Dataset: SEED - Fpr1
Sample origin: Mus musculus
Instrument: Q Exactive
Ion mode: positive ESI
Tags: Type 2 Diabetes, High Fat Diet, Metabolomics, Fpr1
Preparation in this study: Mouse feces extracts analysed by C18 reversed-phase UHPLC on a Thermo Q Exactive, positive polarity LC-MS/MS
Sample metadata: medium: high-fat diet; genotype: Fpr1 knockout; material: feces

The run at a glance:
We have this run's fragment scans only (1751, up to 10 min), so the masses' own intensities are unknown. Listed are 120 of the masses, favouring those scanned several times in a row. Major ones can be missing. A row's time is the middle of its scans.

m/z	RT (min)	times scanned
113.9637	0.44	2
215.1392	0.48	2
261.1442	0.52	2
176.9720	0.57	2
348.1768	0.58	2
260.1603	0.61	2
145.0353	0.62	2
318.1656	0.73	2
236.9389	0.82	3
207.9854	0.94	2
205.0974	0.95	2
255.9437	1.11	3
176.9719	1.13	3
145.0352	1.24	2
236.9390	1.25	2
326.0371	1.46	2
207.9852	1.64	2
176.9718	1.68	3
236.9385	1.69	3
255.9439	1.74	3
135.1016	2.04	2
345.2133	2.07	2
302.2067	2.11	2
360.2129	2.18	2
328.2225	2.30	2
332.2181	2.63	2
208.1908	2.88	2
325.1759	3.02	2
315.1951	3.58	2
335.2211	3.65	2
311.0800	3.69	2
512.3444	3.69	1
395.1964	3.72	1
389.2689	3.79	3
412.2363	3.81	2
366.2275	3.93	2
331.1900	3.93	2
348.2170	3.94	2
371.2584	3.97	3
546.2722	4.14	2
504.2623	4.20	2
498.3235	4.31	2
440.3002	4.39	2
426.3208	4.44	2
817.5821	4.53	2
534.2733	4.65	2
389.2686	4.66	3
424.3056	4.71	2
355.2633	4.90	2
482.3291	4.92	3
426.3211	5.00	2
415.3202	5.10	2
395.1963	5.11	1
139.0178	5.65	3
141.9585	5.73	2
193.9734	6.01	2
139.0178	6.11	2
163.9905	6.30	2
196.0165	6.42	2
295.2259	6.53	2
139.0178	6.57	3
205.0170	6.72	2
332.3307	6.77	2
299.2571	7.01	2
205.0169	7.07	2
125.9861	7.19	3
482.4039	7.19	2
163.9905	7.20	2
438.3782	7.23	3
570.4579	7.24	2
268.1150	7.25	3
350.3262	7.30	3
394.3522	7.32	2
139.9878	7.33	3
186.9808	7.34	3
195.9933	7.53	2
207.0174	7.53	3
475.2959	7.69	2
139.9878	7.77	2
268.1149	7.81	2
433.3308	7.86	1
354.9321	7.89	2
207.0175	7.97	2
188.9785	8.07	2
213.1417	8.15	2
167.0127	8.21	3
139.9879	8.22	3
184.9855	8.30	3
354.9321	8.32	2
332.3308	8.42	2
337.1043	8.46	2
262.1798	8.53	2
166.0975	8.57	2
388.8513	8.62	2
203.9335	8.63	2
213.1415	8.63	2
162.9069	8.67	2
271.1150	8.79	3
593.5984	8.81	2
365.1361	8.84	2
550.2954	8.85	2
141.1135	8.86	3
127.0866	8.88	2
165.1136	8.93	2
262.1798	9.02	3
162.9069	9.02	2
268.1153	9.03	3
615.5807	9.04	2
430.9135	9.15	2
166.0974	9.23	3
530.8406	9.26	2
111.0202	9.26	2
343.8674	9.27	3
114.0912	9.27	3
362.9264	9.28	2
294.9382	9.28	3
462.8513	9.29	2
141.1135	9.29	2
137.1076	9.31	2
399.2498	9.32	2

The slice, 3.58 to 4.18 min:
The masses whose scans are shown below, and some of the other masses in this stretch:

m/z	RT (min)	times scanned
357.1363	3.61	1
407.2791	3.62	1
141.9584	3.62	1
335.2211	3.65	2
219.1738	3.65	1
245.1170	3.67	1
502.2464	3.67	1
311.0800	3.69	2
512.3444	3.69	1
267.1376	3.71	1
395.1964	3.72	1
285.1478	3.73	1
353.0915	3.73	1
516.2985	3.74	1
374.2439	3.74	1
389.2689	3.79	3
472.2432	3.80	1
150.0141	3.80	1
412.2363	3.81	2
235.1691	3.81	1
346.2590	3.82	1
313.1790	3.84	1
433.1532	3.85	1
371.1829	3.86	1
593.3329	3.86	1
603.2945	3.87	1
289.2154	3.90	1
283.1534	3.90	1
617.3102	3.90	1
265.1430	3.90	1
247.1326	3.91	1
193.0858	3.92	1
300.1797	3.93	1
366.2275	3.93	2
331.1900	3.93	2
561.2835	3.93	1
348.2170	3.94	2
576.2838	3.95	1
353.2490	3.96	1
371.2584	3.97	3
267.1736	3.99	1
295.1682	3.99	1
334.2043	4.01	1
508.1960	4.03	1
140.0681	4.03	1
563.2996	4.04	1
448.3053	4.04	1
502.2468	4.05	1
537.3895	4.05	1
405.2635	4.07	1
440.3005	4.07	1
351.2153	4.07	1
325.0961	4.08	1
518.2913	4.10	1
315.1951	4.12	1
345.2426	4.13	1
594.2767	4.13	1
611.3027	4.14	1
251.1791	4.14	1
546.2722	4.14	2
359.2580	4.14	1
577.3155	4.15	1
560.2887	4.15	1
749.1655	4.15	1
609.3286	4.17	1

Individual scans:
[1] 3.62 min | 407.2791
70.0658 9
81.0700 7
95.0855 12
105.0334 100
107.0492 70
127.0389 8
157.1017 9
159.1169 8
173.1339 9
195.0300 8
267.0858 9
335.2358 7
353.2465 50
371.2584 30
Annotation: Likely formula C24H38O5 ([M+H]+, ion C24H39O5+). Estimated probability 0.88.
Peak assignments:
81.0700 C6H9+
95.0855 C7H11+
105.0334 C7H5O+
107.0492 C7H7O+
127.0389 C6H7O3+
157.1017 C12H13+
159.1169 C12H15+
335.2358 C24H31O+
353.2465 C24H33O2+ (loss of 3 H2O)
371.2584 C24H35O3+ (loss of 2 H2O)

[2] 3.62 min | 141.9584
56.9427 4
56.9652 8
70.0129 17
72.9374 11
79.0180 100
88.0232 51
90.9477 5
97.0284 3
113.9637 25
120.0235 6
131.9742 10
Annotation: Likely inorganic or metal-containing ion. This scan alone may not settle the call. Estimated probability 0.78.

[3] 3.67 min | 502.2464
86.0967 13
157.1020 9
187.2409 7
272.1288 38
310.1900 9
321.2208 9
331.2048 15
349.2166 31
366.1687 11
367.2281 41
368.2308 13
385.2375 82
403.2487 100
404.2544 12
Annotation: By mass alone: 86.0967 C5H12N+. Formula: undetermined. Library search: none.

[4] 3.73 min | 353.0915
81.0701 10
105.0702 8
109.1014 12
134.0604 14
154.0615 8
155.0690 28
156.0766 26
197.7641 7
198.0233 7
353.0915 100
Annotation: [M+H]+ of C14H16N4O5S, probably COc1cc(NS(=O)(=O)c2ccc(NC(C)=O)cc2)nc(OC)n1. Estimated probability 0.73.
Peak assignments:
81.0701 C6H9+
105.0702 C8H9+
109.1014 C8H13+
134.0604 C8H8NO+ from *c1ccc(NC(C)=O)cc1
154.0615 C6H8N3O2+ from *Nc1cc(OC)nc(OC)n1
155.0690 C6H9N3O2+•
156.0766 C6H10N3O2+ from *Nc1cc(OC)nc(OC)n1
353.0915 C14H17N4O5S+ precursor
Chance of each structure for C14H16N4O5S [M+H]+:
COc1cc(NS(=O)(=O)c2ccc(NC(C)=O)cc2)nc(OC)n1 (73%)
N4-Acetylsulfadimethoxine, COc1cc(OC)nc(NS(=O)(=O)c2ccc(NC(C)=O)cc2)n1 (10%)
none of these (17%)

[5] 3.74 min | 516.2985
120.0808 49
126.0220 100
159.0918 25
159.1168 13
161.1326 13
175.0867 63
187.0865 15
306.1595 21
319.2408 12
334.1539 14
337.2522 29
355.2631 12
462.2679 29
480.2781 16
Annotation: [M+H]+ of C26H45NO7S; probably taurohyocholic acid, CC(CCC(=O)NCCS(=O)(=O)O)C1CCC2C3C(O)C(O)C4CC(O)CCC4(C)C3CCC12C or a near isomer. Estimated probability 0.71. Class: Steroids and steroid derivatives.
Peak assignments:
120.0808 C8H10N+
126.0220 C2H8NO3S+
159.1168 C12H15+
161.1326 C12H17+
319.2408 C24H31+
337.2522 C24H33O+
355.2631 C24H35O2+
462.2679 C26H40NO4S+ (loss of 3 H2O)
480.2781 C26H42NO5S+ (loss of 2 H2O)
Chance of each structure for C26H45NO7S [M+H]+:
taurohyocholic acid, CC(CCC(=O)NCCS(=O)(=O)O)C1CCC2C3C(O)C(O)C4CC(O)CCC4(C)C3CCC12C (29%)
CC(CCC(=O)NCCS(=O)(=O)O)C1CCC2C3(O)CCC4CC(O)CCC4(C)C3CC(O)C12C (12%)
CC(CCC(=O)NCCS(=O)(=O)O)C1CCC2C3C(O)CC4CC(O)CCC4(C)C3(O)CCC12C (4%)
none of these (55%)

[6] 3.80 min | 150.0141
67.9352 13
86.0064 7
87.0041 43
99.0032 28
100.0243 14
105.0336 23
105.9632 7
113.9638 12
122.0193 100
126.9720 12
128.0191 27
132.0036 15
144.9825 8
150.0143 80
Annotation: Probably not a sample metabolite as such: magnesium adduct ion, MgC4H7O3Na+. Estimated probability 0.51.

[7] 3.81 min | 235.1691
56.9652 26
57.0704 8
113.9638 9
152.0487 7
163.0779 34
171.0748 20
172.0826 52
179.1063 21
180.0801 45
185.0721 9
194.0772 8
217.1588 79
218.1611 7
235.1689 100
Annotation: Composition C15H23O2+; not identified further. May be an in-source fragment.

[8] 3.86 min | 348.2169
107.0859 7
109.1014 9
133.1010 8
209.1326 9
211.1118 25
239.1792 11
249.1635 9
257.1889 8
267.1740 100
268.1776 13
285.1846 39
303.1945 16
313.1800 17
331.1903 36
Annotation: Likely formula C20H26O4 ([M+NH4]+, ion C20H30NO4+). Estimated probability 0.86.
Peak assignments:
107.0859 C8H11+
109.1014 C8H13+
133.1010 C10H13+
239.1792 C18H23+
249.1635 C19H21+
267.1740 C19H23O+
285.1846 C19H25O2+ (loss of CH5NO2)
303.1945 C19H27O3+ (loss of CH3NO)
313.1800 C20H25O3+ (loss of H2O + NH3)
331.1903 C20H27O4+ (loss of NH3)

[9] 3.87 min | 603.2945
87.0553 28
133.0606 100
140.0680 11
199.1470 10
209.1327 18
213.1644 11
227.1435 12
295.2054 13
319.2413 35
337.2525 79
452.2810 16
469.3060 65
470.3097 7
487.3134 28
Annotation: Likely formula C28H46N2O10S ([M+H]+, ion C28H47N2O10S+). Estimated probability 0.98. Class: Steroids and steroid derivatives.
Peak assignments:
87.0553 C3H7N2O+
133.0606 C4H9N2O3+
213.1644 C16H21+
227.1435 C16H19O+
487.3134 C25H45NO8+•
Chance of each structure for C28H46N2O10S [M+H]+:
CC(CCC(=O)NC(CC(N)=O)C(=O)O)C1CCC2C3C(O)CC4CC(OS(=O)(=O)O)CCC4(C)C3CC(O)C12C (in silico) (12%)
CC(CCC(=O)NC(CC(N)=O)C(=O)O)C1CCC2C3C(OS(=O)(=O)O)CC4CC(O)CCC4(C)C3CC(O)C12C (in silico) (3%)
none of these (85%)

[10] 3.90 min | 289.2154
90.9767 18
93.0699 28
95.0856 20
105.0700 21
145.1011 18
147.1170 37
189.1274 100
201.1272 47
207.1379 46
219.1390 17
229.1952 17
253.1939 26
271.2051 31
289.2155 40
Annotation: Composition C19H29O2+; not identified further. Estimated probability 1.00.
Peak assignments:
93.0699 C7H9+
95.0856 C7H11+
105.0700 C8H9+
145.1011 C11H13+
147.1170 C11H15+
189.1274 C13H17O+
201.1272 C14H17O+ (loss of C5H12O)
207.1379 C13H19O2+ (loss of C6H10)
229.1952 C17H25+ (loss of C2H4O2)
271.2051 C19H27O+ (loss of H2O)
289.2155 C19H29O2+ precursor

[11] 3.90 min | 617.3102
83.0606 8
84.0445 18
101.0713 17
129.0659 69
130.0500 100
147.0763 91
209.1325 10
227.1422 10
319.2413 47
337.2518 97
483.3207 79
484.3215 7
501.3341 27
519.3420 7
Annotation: Likely formula C29H48N2O10S ([M+H]+, ion C29H49N2O10S+). Estimated probability 0.96.
Peak assignments:
83.0606 C4H7N2+
84.0445 C4H6NO+
101.0713 C4H9N2O+
129.0659 C5H9N2O2+
130.0500 C5H8NO3+
147.0763 C5H11N2O3+
227.1422 C16H19O+
501.3341 C26H49N2O5S+
519.3420 C29H47N2O6+ (loss of H2O4S)
Chance of each structure for C29H48N2O10S [M+H]+:
CC(CCC(=O)NC(CCC(N)=O)C(=O)O)C1CCC2C3C(O)CC4CC(OS(=O)(=O)O)CCC4(C)C3CC(O)C12C (in silico) (14%)
CC(CCC(=O)NC(CCC(N)=O)C(=O)O)C1CCC2C3C(OS(=O)(=O)O)CC4CC(O)CCC4(C)C3CC(O)C12C (in silico) (3%)
none of these (83%)

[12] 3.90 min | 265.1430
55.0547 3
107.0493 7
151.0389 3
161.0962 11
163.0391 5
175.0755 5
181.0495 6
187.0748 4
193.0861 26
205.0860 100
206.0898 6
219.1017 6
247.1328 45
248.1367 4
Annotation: Composition C15H21O4+; not identified further. Estimated probability 0.99.
Peak assignments:
107.0493 C7H7O+
161.0962 C11H13O+
163.0391 C9H7O3+
175.0755 C11H11O2+ (loss of C4H10O2)
181.0495 C9H9O4+ (loss of C6H12)
193.0861 C11H13O3+ (loss of C4H8O)
205.0860 C12H13O3+ (loss of C3H8O)
219.1017 C13H15O3+ (loss of C2H6O)
247.1328 C15H19O3+ (loss of H2O)

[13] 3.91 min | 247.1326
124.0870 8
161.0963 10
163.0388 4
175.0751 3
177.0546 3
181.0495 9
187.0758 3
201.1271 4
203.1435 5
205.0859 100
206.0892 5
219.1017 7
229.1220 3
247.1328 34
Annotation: Composition C15H19O3+; not identified further. Estimated probability 1.00.
Peak assignments:
161.0963 C11H13O+ (loss of C4H6O2)
203.1435 C14H19O+ (loss of CO2)
205.0859 C12H13O3+ (loss of C3H6)
219.1017 C13H15O3+ (loss of C2H4)
247.1328 C15H19O3+ precursor

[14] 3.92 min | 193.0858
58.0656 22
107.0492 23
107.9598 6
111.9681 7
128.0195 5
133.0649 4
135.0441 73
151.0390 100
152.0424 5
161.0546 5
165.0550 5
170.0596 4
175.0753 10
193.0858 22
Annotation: Composition C11H13O3+; not identified further. Estimated probability 1.00.
Peak assignments:
107.0492 C7H7O+ (loss of C4H6O2)
133.0649 C9H9O+ (loss of C2H4O2)
135.0441 C8H7O2+ (loss of C3H6O)
151.0390 C8H7O3+ (loss of C3H6)
165.0550 C9H9O3+ (loss of C2H4)
175.0753 C11H11O2+ (loss of H2O)
193.0858 C11H13O3+ precursor

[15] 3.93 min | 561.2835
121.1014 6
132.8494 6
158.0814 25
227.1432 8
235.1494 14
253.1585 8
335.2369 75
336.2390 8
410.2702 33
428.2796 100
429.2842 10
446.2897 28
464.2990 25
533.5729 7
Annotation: Likely formula C26H41NO9S ([M+NH4]+, ion C26H45N2O9S+). Estimated probability 0.94.
Peak assignments:
121.1014 C9H13+
158.0814 C7H12NO3+
227.1432 C16H19O+
464.2990 C26H42NO6+ (loss of H3NO3S)
Chance of each structure for C26H41NO9S [M+NH4]+:
CC(CCC(=O)NCC(=O)O)C1CCC2C3C(=O)CC4CC(OS(=O)(=O)O)CCC4(C)C3CC(O)C12C (in silico) (10%)
CC(CCC(=O)NCC(=O)O)C1CCC2C3C(=O)CC4CC(O)CCC4(C)C3CC(OS(=O)(=O)O)C12C (in silico) (3%)
none of these (87%)

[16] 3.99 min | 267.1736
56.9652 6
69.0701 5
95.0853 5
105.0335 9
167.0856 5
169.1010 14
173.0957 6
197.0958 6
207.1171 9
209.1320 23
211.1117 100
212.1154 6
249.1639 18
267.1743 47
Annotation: Composition C19H23O+; not identified further. Estimated probability 0.99.
Peak assignments:
69.0701 C5H9+
95.0853 C7H11+
105.0335 C7H5O+
167.0856 C13H11+
169.1010 C13H13+ (loss of C6H10O)
173.0957 C12H13O+ (loss of C7H10)
197.0958 C14H13O+ (loss of C5H10)
207.1171 C16H15+ (loss of C3H8O)
209.1320 C16H17+ (loss of C3H6O)
211.1117 C15H15O+ (loss of C4H8)
249.1639 C19H21+ (loss of H2O)
267.1743 C19H23O+ precursor

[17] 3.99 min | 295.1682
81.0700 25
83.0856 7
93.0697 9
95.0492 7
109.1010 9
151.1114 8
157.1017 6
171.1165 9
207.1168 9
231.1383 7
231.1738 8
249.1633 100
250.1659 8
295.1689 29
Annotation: Best ion formula, uncertain: C20H23O2+. Estimated probability 0.53.
Peak assignments:
81.0700 C6H9+
83.0856 C6H11+
93.0697 C7H9+
95.0492 C6H7O+
109.1010 C8H13+
151.1114 C10H15O+
157.1017 C12H13+
171.1165 C13H15+
207.1168 C16H15+ (loss of C4H8O2)
231.1383 C15H19O2+ (loss of C5H4)
249.1633 C19H21+ (loss of CH2O2)
295.1689 C20H23O2+ precursor

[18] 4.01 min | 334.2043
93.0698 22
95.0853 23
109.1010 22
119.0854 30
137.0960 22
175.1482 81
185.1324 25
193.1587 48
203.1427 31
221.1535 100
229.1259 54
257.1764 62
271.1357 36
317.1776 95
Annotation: Best ion formula, uncertain: C16H32NO4S+. Estimated probability 0.78.
Peak assignments:
93.0698 C7H9+
95.0853 C7H11+
109.1010 C8H13+
119.0854 C9H11+
137.0960 C9H13O+
175.1482 C13H19+
185.1324 C14H17+
193.1587 C13H21O+
203.1427 C14H19O+
221.1535 C14H21O2+
229.1259 C12H21O2S+
271.1357 C14H23O3S+
317.1776 C16H29O4S+ (loss of NH3)

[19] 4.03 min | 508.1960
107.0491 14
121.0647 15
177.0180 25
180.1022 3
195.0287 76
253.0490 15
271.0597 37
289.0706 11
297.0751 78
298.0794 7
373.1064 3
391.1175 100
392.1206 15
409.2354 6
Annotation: Composition C28H30NO8+; not identified further. Estimated probability 0.91.
Peak assignments:
107.0491 C7H7O+
121.0647 C8H9O+
177.0180 C9H5O4+
195.0287 C9H7O5+
253.0490 C15H9O4+
271.0597 C15H11O5+
289.0706 C15H13O6+
297.0751 C17H13O5+
391.1175 C23H19O6+

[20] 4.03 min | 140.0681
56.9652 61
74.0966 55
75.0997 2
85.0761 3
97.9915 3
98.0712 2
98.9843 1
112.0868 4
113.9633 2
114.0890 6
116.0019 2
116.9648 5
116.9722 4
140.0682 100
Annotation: Formula: undetermined. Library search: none.

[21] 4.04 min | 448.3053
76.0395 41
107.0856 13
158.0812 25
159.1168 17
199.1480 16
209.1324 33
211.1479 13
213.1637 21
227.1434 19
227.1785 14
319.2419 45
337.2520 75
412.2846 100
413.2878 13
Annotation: Composition C26H42NO5+; not identified further. Estimated probability 1.00.
Peak assignments:
76.0395 C2H6NO2+
107.0856 C8H11+
158.0812 C7H12NO3+
159.1168 C12H15+
199.1480 C15H19+
209.1324 C16H17+
211.1479 C16H19+
213.1637 C16H21+
227.1434 C16H19O+
227.1785 C17H23+
319.2419 C24H31+
337.2520 C24H33O+
412.2846 C26H38NO3+ (loss of 2 H2O)

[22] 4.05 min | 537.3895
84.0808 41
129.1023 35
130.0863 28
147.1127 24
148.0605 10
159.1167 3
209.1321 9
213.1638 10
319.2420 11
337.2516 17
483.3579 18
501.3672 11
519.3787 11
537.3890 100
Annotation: Level 3: C30H52N2O6 | [M+H]+ | Lys-CA or isomer | CC(CCC(=O)NC(CCCCN)C(=O)O)C1CCC2C3C(O)CC4CC(O)CCC4(C)C3CC(O)C12C The spectrum does not separate it from Lys-bMCA (CC(CCC(=O)NC(CCCCN)C(=O)O)C1CCC2C3C(O)C(O)C4CC(O)CCC4(C)C3CCC12C).
Peak assignments:
84.0808 C5H10N+
129.1023 C6H13N2O+
130.0863 C6H12NO2+
147.1127 C6H15N2O2+
159.1167 C12H15+
209.1321 C16H17+
213.1638 C16H21+
483.3579 C30H47N2O3+ (loss of 3 H2O)
501.3672 C30H49N2O4+ (loss of 2 H2O)
519.3787 C30H51N2O5+ (loss of H2O)
537.3890 C30H53N2O6+ precursor

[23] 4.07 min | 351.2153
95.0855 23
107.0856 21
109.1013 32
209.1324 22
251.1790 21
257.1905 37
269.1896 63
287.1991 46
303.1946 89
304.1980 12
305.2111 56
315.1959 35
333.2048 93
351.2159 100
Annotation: Composition C20H31O5+; not identified further. Estimated probability 1.00.
Peak assignments:
95.0855 C7H11+
107.0856 C8H11+
109.1013 C8H13+
251.1790 C19H23+
257.1905 C18H25O+ (loss of C2H6O4)
269.1896 C19H25O+
303.1946 C19H27O3+ (loss of CH4O2)
305.2111 C19H29O3+ (loss of CH2O2)
315.1959 C20H27O3+ (loss of 2 H2O)
333.2048 C20H29O4+ (loss of H2O)
351.2159 C20H31O5+ precursor

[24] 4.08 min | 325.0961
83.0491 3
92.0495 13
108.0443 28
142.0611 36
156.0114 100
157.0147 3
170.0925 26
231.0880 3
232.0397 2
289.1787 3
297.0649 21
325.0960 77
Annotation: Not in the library, but it fragments like sulfacytine (CCn1ccc(NS(=O)(=O)c2ccc(N)cc2)nc1=O) offset by +30.0106 = +CH2O. Formula C13H16N4O4S, [M+H]+. Treat the relationship as a lead only.
Peak assignments:
92.0495 C6H6N+
108.0443 C6H6NO+
142.0611 C5H8N3O2+
156.0114 C6H6NO2S+
170.0925 C7H12N3O2+
325.0960 C13H17N4O4S+ precursor

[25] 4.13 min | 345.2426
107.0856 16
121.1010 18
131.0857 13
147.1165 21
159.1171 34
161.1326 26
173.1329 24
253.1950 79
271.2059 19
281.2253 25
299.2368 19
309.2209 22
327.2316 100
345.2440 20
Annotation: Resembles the [M+H-H2O]+ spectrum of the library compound (CC1(C(=O)O)CCCC2(C)C1CCC13CC(CCC21)C1(CO)OC31, m/z 317.2111); the precursor differs by +C2H4. Ion formula C22H33O3+. The scaffold is a hypothesis.
Peak assignments:
107.0856 C8H11+
121.1010 C9H13+
131.0857 C10H11+
147.1165 C11H15+
159.1171 C12H15+
161.1326 C12H17+
173.1329 C13H17+
253.1950 C19H25+ (loss of C3H8O3)
271.2059 C19H27O+ (loss of C3H6O2)
281.2253 C21H29+ (loss of CH2O2 + H2O)
299.2368 C21H31O+ (loss of CH2O2)
309.2209 C22H29O+ (loss of 2 H2O)
327.2316 C22H31O2+ (loss of H2O)
345.2440 C22H33O3+ precursor

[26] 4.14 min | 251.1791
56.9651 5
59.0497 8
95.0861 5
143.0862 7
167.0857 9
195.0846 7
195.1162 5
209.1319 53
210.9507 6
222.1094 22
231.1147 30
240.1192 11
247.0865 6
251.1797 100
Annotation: Composition C19H23+; not identified further. This scan alone may not settle the call.

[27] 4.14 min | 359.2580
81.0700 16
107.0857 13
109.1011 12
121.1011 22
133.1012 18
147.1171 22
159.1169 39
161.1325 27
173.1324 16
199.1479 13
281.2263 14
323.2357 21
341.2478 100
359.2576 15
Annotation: Level 3: related to the [M+H-2H2O]+ ion of Muricholic acid, CC(CCC(=O)O)C1CCC2C3C(O)C(O)C4CC(O)CCC4(C)C3CCC12C, with -CH2 (-14.0157 Da). Ion formula C23H35O3+. The scaffold is a hypothesis.
Peak assignments:
81.0700 C6H9+
107.0857 C8H11+
109.1011 C8H13+
121.1011 C9H13+
133.1012 C10H13+
147.1171 C11H15+
159.1169 C12H15+
161.1325 C12H17+
173.1324 C13H17+
199.1479 C15H19+
323.2357 C23H31O+ (loss of 2 H2O)
341.2478 C23H33O2+ (loss of H2O)
359.2576 C23H35O3+ precursor

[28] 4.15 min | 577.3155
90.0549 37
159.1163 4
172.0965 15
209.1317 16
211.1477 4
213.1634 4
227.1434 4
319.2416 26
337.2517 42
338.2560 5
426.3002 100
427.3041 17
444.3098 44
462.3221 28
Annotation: Composition C27H49N2O9S+; not identified further. Estimated probability 0.99.
Peak assignments:
90.0549 C3H8NO2+
172.0965 C8H14NO3+
211.1477 C16H19+
227.1434 C16H19O+

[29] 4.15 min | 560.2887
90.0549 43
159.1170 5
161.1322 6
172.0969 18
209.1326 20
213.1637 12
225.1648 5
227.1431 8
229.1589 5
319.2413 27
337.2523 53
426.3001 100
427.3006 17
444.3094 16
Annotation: Likely formula C27H45NO9S ([M+H]+, ion C27H46NO9S+). Estimated probability 0.94.
Peak assignments:
90.0549 C3H8NO2+
159.1170 C12H15+
161.1322 C12H17+
172.0969 C8H14NO3+
209.1326 C16H17+
213.1637 C16H21+
227.1431 C16H19O+
229.1589 C16H21O+
319.2413 C24H31+
337.2523 C24H33O+

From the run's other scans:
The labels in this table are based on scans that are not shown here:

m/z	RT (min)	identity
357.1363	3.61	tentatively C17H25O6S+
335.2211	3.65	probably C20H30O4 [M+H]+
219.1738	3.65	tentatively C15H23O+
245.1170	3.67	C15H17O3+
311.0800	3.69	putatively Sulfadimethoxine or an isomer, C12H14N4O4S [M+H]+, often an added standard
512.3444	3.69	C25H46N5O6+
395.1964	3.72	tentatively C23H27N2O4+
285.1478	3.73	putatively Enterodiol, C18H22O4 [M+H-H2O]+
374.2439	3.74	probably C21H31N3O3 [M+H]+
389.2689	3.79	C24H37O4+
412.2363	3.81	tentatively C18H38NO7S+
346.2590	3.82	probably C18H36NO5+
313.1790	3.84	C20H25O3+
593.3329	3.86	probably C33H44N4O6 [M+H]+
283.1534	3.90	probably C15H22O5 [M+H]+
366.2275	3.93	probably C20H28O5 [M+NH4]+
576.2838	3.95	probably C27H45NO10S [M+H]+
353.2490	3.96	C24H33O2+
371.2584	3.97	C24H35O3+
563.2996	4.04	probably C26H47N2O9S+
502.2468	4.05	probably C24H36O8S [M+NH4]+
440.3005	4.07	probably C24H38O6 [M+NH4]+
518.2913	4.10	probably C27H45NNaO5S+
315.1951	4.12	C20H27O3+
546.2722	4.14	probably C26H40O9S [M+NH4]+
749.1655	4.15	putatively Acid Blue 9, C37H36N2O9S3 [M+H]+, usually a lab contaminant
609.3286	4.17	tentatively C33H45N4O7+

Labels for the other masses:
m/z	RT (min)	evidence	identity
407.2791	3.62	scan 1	probably C24H38O5 [M+H]+
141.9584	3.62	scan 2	probably an inorganic or metal-containing ion
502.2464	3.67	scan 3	no label
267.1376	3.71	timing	probably [M+H-2H2O]+ of the molecule that gives 285.1478 (putatively Enterodiol)
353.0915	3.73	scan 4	likely COc1cc(NS(=O)(=O)c2ccc(NC(C)=O)cc2)nc(OC)n1, C14H16N4O5S [M+H]+, often an added standard
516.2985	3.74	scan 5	likely taurohyocholic acid or an isomer, C26H45NO7S [M+H]+
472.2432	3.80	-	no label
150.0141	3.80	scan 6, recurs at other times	probably a magnesium adduct ion (perhaps background, or a peak's tail)
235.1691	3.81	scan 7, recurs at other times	probably C15H23O2+ (perhaps background, or a peak's tail)
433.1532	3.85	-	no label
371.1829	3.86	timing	probably [M+Na]+ of the molecule that gives 366.2275 (C20H28O5)
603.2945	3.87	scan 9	probably C28H46N2O10S [M+H]+
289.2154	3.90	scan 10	C19H29O2+
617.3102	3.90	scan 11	probably C29H48N2O10S [M+H]+
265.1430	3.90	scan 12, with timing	probably [M+H-H2O]+ of the molecule that gives 283.1534 (C15H22O5)
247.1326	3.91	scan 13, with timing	probably [M+H-2H2O]+ of the molecule that gives 283.1534 (C15H22O5)
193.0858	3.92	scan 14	C11H13O3+
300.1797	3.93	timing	probably [M+NH4]+ of the molecule that gives 283.1534 (C15H22O5)
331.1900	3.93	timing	probably [M+H-H2O]+ of the molecule that gives 366.2275 (C20H28O5)
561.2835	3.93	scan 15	probably C26H41NO9S [M+NH4]+
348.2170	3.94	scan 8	probably C20H26O4 [M+NH4]+
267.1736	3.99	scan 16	C19H23O+
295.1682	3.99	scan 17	tentatively C20H23O2+
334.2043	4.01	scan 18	tentatively C16H32NO4S+
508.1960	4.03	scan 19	C28H30NO8+
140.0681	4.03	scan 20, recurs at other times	no label (perhaps background, or a peak's tail)
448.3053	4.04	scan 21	C26H42NO5+
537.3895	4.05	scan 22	tentatively Lys-CA or an isomer, C30H52N2O6 [M+H]+
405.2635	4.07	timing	probably [M+H-H2O]+ of the molecule that gives 440.3005 (C24H38O6)
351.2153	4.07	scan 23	C20H31O5+
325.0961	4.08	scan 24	probably C13H16N4O4S [M+H]+
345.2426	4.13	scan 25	C22H33O3+
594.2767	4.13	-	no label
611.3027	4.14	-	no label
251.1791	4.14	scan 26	probably C19H23+
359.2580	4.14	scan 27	C23H35O3+
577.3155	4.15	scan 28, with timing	probably [M+NH4]+ of the molecule that gives 560.2887 (C27H45NO9S)
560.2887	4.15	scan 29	probably C27H45NO9S [M+H]+

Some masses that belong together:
- At 3.73 min, 2 masses probably come from one molecule, putatively Enterodiol (C18H22O4): 285.1478 [M+H-H2O]+ and 267.1376 [M+H-2H2O]+.
- At 3.90 min, 4 masses probably come from one molecule, C15H22O5: 283.1534 [M+H]+, 300.1797 [M+NH4]+, 265.1430 [M+H-H2O]+ and 247.1326 [M+H-2H2O]+.
- At 3.93 min, 3 masses probably come from one molecule, C20H28O5: 366.2275 [M+NH4]+, 371.1829 [M+Na]+ and 331.1900 [M+H-H2O]+.
- At 4.07 min, 2 masses probably come from one molecule, C24H38O6: 440.3005 [M+NH4]+ and 405.2635 [M+H-H2O]+.
- At 4.15 min, 2 masses probably come from one molecule, C27H45NO9S: 560.2887 [M+H]+ and 577.3155 [M+NH4]+.